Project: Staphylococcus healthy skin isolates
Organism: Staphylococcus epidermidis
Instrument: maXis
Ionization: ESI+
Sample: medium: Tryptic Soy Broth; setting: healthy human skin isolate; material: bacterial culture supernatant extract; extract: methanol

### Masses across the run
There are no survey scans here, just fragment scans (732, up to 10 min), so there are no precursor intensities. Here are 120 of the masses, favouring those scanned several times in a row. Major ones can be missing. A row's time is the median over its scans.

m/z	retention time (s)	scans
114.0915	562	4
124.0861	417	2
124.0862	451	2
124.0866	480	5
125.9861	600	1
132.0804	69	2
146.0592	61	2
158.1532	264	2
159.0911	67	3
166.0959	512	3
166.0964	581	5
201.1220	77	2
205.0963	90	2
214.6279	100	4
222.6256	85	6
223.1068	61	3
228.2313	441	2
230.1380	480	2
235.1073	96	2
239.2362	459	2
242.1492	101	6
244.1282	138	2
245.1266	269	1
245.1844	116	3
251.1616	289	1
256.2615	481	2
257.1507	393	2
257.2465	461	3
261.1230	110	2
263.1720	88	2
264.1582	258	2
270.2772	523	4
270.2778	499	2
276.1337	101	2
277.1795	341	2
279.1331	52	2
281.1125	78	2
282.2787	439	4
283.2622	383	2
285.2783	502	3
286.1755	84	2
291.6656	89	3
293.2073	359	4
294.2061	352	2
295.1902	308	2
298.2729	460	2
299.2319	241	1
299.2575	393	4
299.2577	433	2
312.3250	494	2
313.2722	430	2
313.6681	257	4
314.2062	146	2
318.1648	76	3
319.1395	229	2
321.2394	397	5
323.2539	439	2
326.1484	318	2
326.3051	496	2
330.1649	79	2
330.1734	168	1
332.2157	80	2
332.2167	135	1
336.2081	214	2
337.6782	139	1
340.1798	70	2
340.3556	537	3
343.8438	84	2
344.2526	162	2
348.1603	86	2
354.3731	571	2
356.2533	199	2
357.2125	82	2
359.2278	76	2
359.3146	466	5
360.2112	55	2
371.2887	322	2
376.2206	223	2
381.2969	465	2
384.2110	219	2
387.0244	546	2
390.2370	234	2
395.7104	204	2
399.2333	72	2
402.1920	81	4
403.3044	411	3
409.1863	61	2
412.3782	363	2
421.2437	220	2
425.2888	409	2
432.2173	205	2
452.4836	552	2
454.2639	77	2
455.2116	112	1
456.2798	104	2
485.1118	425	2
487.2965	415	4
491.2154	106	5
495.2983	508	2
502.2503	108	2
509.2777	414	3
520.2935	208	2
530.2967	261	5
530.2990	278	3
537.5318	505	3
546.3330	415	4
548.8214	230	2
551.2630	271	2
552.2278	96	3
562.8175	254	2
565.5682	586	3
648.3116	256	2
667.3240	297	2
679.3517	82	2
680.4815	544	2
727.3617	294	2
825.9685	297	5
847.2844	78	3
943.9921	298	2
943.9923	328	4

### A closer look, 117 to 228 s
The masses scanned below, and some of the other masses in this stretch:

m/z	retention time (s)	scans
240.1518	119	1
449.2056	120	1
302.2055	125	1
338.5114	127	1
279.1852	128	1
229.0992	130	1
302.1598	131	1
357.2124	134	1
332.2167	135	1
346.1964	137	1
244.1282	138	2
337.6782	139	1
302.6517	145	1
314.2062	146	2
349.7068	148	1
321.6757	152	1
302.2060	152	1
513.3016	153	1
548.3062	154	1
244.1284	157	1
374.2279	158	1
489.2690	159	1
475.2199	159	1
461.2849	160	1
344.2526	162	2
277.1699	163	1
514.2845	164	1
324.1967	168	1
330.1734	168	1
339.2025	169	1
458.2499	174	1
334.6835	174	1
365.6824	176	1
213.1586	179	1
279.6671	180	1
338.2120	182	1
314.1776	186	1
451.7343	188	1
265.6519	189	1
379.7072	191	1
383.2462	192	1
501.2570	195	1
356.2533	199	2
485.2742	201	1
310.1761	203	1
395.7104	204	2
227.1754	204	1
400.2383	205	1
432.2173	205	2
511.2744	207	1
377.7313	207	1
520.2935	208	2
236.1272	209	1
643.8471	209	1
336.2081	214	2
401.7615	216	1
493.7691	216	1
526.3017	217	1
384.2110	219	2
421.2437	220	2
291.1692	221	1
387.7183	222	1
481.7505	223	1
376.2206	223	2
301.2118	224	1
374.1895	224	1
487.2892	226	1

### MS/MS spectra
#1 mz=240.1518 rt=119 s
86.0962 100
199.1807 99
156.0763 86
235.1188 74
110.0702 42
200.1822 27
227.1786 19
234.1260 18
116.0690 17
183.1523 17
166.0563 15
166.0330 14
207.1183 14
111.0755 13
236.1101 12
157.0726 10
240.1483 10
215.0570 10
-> Fragments with one fitting formula: 86.0962 C5H12N+. Formula: undetermined. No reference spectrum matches.

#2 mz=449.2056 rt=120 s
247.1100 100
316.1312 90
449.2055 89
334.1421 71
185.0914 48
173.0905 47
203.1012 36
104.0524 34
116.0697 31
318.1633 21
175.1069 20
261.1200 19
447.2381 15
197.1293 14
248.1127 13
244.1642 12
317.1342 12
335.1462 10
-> Ion C18H33N4O7S+, likely [M+H]+ of C18H32N4O7S; structure open. Confidence 0.97.
Chance of each structure for C18H32N4O7S [M+H]+:
CSCCC(NC(=O)C(NC(=O)C(N)C(C)O)C(C)O)C(=O)N1CCCC1C(=O)O, p=0.43
something else, p=0.57

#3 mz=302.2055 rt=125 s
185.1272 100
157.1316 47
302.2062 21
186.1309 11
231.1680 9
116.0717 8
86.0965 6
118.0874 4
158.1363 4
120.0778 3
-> Ion C14H28N3O4+, likely [M+H]+ of C14H27N3O4; structure open. Confidence 0.98.
Chance of each structure for C14H27N3O4 [M+H]+:
Ala-Ile-Val, CCC(C)C(NC(=O)C(C)N)C(=O)NC(C(=O)O)C(C)C, p=0.07
Ala-Leu-Val, CC(C)CC(NC(=O)C(C)N)C(=O)NC(C(=O)O)C(C)C, p=0.05
something else, p=0.88

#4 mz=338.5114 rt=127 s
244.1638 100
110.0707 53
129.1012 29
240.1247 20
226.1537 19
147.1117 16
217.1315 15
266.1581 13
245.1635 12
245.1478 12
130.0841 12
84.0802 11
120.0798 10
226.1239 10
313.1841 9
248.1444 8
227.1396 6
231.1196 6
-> Fragments with one fitting formula: 84.0802 C5H10N+. Formula: undetermined. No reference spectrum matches.

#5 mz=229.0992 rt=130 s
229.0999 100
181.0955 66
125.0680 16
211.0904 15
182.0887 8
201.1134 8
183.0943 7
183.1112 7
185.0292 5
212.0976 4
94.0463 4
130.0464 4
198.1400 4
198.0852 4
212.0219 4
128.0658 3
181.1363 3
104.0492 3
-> Mass differences fit H2O to 211.0904, CH2O2 to 183.0943, CH4S to 181.0955. Ion C10H17N2O2S+, likely [M+H]+ of C10H16N2O2S; structure open. A better scan would help confirm this. Confidence 0.92.
Chance of each structure for C10H16N2O2S [M+H]+:
cyclo(methionylpropyl), CSCCC1NC(=O)C2CCCN2C1=O, p=0.31
something else, p=0.69

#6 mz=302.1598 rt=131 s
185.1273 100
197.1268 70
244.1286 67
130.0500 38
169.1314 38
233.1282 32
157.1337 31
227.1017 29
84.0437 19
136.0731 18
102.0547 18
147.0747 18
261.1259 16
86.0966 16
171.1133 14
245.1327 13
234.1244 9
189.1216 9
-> Fragments with one fitting formula: 102.0547 C4H8NO2+, 86.0966 C5H12N+. Formula: undetermined. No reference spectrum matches.

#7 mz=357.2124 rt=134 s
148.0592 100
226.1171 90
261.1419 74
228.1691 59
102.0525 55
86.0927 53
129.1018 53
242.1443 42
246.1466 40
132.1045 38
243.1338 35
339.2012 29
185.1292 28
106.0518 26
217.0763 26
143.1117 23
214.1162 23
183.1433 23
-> Mass differences fit H2O to 339.2012, C5H7NO3 to 228.1691. Ion C16H29N4O5+, likely [M+H]+ of C16H28N4O5; structure open. A better scan would help confirm this. Confidence 0.85.
Chance of each structure for C16H28N4O5 [M+H]+:
Pro-Gln-Ile, CCC(C)C(NC(=O)C(CCC(N)=O)NC(=O)C1CCCN1)C(=O)O, p=0.14
something else, p=0.86

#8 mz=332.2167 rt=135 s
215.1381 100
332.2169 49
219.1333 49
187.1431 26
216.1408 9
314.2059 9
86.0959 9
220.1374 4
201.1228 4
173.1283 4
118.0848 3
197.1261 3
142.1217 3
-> Ion C15H30N3O5+, likely [M+H]+ of C15H29N3O5; structure open. Confidence 0.97.
Chance of each structure for C15H29N3O5 [M+H]+:
Leu-Thr-Val, CC(C)CC(N)C(=O)NC(C(=O)NC(C(=O)O)C(C)C)C(C)O, p=0.18
Ile-Thr-Val, CCC(C)C(N)C(=O)NC(C(=O)NC(C(=O)O)C(C)C)C(C)O, p=0.09
something else, p=0.73

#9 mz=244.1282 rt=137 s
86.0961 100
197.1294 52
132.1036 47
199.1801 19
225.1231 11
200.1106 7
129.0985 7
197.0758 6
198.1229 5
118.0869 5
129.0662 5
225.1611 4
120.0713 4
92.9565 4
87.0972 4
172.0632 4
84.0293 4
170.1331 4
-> Ion C10H18N3O4+, likely [M+H]+ of C10H17N3O4; structure open. A better scan would help confirm this. Confidence 0.75.

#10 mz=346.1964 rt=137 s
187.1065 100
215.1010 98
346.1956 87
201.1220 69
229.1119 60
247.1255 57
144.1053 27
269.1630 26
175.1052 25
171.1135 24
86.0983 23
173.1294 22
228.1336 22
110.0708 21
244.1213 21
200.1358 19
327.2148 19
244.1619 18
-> Best ion formula, uncertain: C15H28N3O6+. A better scan would help confirm this. Confidence 0.82.
Chance of each structure for C15H27N3O6 [M+H]+:
Leu-Asp-Val, CC(C)CC(N)C(=O)NC(CC(=O)O)C(=O)NC(C(=O)O)C(C)C, p=0.14
Val-Asp-Leu, CC(C)CC(NC(=O)C(CC(=O)O)NC(=O)C(N)C(C)C)C(=O)O, p=0.09
Val-Asp-Ile, CCC(C)C(NC(=O)C(CC(=O)O)NC(=O)C(N)C(C)C)C(=O)O, p=0.06
something else, p=0.71

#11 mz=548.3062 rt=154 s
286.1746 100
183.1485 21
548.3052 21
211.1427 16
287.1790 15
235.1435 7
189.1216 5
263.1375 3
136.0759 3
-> Ion formula C27H42N5O7+; adduct and structure open. Confidence 1.00.

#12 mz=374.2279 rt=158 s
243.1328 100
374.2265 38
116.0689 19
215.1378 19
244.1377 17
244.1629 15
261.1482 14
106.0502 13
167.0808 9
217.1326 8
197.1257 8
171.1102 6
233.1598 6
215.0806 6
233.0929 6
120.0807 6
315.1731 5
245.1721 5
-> Ion C17H32N3O6+, likely [M+H]+ of C17H31N3O6; structure open. Confidence 0.97.

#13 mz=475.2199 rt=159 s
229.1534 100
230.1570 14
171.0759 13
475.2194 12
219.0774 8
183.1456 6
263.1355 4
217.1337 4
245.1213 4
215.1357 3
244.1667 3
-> Ion C20H35N4O7S+, likely [M+H]+ of C20H34N4O7S; structure open. Confidence 0.95.
Chance of each structure for C20H34N4O7S [M+H]+:
CCC(C)C(NC(=O)C1CCCN1C(=O)C(CCSC)NC(=O)C(N)CC(=O)O)C(=O)O (in silico), p=0.12
CSCCC(NC(=O)C(N)CC(=O)O)C(=O)N1CCCC1C(=O)NC(CC(C)C)C(=O)O (in silico), p=0.04
something else, p=0.84

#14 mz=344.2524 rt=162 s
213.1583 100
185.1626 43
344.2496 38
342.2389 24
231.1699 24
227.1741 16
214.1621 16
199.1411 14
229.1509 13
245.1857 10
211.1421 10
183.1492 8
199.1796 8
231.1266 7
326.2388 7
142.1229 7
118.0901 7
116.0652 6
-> Fragments: 245.1857 C12H25N2O3+, 231.1699 C11H23N2O3+, 227.1741 C12H23N2O2+, 213.1583 C11H21N2O2+, 211.1421 C11H19N2O2+, 185.1626 C10H21N2O+. Ion C17H34N3O4+, likely [M+H]+ of C17H33N3O4; structure open. Confidence 0.93.

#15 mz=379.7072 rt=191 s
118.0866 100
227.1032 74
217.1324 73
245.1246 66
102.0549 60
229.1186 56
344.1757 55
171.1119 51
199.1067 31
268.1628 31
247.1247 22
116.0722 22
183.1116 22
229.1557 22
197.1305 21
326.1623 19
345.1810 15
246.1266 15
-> Fragments with one fitting formula: 118.0866 C5H12NO2+, 116.0722 C5H10NO2+, 102.0549 C4H8NO2+. Formula: undetermined. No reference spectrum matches.

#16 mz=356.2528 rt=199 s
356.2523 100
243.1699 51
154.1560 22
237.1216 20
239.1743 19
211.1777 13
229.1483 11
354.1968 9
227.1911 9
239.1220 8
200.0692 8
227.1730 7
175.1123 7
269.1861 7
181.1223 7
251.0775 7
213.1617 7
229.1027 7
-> Ion C18H34N3O4+, likely [M+H]+ of C18H33N3O4; structure open. A better scan would help confirm this. Confidence 0.71.

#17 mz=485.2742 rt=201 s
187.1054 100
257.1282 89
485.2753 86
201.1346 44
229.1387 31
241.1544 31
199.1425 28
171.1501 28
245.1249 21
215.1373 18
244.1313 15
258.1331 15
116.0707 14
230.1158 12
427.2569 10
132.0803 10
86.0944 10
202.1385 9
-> Ion C26H37N4O5+, likely [M+H]+ of C26H36N4O5; structure open. A better scan would help confirm this. Confidence 0.85.

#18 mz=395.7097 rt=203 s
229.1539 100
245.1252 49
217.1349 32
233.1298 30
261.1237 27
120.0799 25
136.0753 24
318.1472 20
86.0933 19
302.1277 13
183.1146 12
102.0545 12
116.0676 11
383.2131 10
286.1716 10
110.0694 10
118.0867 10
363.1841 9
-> Fragments with one fitting formula: 118.0867 C5H12NO2+, 102.0545 C4H8NO2+. Formula: undetermined. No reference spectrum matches.

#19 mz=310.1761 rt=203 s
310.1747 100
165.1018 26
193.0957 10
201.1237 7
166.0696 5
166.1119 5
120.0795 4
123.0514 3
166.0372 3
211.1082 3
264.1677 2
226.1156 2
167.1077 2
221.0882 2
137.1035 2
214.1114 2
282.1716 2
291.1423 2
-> Ion C15H24N3O4+, likely [M+H]+ of C15H23N3O4; structure open. A better scan would help confirm this. Confidence 0.80.

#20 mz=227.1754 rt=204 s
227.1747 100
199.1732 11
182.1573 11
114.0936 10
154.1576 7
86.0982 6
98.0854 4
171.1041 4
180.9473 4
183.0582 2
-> Best ion formula, uncertain: C12H23N2O2+.

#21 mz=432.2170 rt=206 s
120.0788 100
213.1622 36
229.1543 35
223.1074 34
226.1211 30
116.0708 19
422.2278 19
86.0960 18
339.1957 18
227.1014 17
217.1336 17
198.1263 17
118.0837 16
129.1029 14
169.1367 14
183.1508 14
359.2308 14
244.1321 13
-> Fragments with one fitting formula: 116.0708 C5H10NO2+, 86.0960 C5H12N+. Formula: undetermined. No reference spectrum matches.

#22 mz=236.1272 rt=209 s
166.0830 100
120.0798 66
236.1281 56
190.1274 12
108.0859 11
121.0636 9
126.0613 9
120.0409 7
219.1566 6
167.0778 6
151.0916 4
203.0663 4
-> Best ion formula, uncertain: C13H18NO3+. Some main peaks are unassigned, so the spectrum may be mixed.

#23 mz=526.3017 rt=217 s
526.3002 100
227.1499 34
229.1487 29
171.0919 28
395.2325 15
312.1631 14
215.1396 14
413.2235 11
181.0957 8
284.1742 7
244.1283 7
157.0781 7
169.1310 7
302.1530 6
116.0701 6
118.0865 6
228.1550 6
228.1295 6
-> Fragments with one fitting formula: 118.0865 C5H12NO2+, 116.0701 C5H10NO2+. Formula: undetermined. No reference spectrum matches.

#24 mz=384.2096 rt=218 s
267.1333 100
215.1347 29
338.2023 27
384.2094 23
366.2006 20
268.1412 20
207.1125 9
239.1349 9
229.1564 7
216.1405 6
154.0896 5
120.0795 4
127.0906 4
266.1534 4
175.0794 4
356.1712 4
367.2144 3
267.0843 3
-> Mass differences fit H2O to 366.2006, CH2O2 to 338.2023. Ion C18H30N3O6+, likely [M+H]+ of C18H29N3O6; structure open. A better scan would help confirm this. Confidence 0.89.

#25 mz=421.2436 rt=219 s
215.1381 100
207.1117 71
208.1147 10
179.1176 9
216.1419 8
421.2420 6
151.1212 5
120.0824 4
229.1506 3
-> Peaks explained: 215.1381 C10H19N2O3+, 207.1117 C11H15N2O2+, 179.1176 C10H15N2O+. Ion C21H33N4O5+, likely [M+H]+ of C21H32N4O5; structure open. Confidence 0.81.

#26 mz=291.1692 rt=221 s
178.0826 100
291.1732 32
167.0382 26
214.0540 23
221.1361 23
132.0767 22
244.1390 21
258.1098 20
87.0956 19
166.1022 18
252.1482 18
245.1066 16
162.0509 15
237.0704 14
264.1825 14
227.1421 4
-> Best ion formula, uncertain: C16H23N2O3+. A better scan would help confirm this. Some main peaks are unassigned, so the spectrum may be mixed.

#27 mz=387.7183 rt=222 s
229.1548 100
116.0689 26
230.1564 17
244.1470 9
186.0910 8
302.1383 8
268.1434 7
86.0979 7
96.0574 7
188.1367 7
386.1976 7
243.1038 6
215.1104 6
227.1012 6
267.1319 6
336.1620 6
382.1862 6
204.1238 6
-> Fragments with one fitting formula: 116.0689 C5H10NO2+, 86.0979 C5H12N+. Formula: undetermined. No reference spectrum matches.

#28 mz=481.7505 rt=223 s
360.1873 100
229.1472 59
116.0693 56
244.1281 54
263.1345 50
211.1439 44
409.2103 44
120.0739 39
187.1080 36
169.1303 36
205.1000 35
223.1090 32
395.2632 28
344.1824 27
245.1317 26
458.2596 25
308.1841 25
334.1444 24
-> Fragments with one fitting formula: 116.0693 C5H10NO2+. Formula: undetermined. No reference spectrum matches.

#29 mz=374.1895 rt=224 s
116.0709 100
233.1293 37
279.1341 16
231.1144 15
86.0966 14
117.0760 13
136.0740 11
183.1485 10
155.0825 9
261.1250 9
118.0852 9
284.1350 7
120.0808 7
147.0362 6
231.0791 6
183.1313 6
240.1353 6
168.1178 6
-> Fragments with one fitting formula: 118.0852 C5H12NO2+, 116.0709 C5H10NO2+, 86.0966 C5H12N+. Formula: undetermined. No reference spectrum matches.

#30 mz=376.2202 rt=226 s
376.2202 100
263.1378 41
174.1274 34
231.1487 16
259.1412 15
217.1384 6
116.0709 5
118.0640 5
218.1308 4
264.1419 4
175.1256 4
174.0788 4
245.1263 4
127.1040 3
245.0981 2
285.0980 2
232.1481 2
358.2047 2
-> Best ion formula, uncertain: C20H30N3O4+. Confidence 0.88.

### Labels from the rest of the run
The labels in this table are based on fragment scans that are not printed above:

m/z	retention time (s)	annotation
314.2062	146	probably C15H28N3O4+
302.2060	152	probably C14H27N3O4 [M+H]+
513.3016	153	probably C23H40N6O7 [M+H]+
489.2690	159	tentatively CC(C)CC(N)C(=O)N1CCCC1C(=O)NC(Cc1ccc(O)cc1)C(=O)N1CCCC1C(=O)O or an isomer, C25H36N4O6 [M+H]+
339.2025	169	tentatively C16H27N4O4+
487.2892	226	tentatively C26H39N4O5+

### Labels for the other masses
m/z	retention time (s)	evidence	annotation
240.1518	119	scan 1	unassigned
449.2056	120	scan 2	probably C18H32N4O7S [M+H]+
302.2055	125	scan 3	probably C14H27N3O4 [M+H]+
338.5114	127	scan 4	unassigned
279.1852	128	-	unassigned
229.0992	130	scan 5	probably C10H16N2O2S [M+H]+
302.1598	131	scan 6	unassigned
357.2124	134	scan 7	probably C16H28N4O5 [M+H]+
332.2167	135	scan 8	probably C15H29N3O5 [M+H]+
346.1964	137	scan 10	tentatively C15H28N3O6+
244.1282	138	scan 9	probably C10H17N3O4 [M+H]+
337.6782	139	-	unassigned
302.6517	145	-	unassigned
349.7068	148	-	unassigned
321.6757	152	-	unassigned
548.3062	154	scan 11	C27H42N5O7+
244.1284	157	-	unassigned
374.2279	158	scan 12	probably C17H31N3O6 [M+H]+
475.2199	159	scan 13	probably C20H34N4O7S [M+H]+
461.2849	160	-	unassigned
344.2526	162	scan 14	probably C17H33N3O4 [M+H]+
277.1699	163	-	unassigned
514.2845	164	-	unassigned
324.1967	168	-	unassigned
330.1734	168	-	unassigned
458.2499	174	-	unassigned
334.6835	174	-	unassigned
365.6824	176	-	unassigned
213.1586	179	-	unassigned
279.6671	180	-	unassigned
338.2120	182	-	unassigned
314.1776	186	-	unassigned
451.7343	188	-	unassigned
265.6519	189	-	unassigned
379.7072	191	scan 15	unassigned
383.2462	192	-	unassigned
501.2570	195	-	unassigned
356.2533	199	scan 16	probably C18H33N3O4 [M+H]+
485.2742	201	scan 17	probably C26H36N4O5 [M+H]+
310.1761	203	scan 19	probably C15H23N3O4 [M+H]+
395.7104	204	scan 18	unassigned
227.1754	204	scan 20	tentatively C12H23N2O2+
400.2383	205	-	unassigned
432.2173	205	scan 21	unassigned
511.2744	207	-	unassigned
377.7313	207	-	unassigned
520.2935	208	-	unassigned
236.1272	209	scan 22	tentatively C13H18NO3+ (the spectrum may be mixed)
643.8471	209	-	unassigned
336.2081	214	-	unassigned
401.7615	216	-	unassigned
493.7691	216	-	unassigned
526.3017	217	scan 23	unassigned
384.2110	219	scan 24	probably C18H29N3O6 [M+H]+
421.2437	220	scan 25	probably C21H32N4O5 [M+H]+
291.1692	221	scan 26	tentatively C16H23N2O3+ (the spectrum may be mixed)
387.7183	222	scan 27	unassigned
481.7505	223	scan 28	unassigned
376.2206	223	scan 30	tentatively C20H30N3O4+
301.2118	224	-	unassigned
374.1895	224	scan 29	unassigned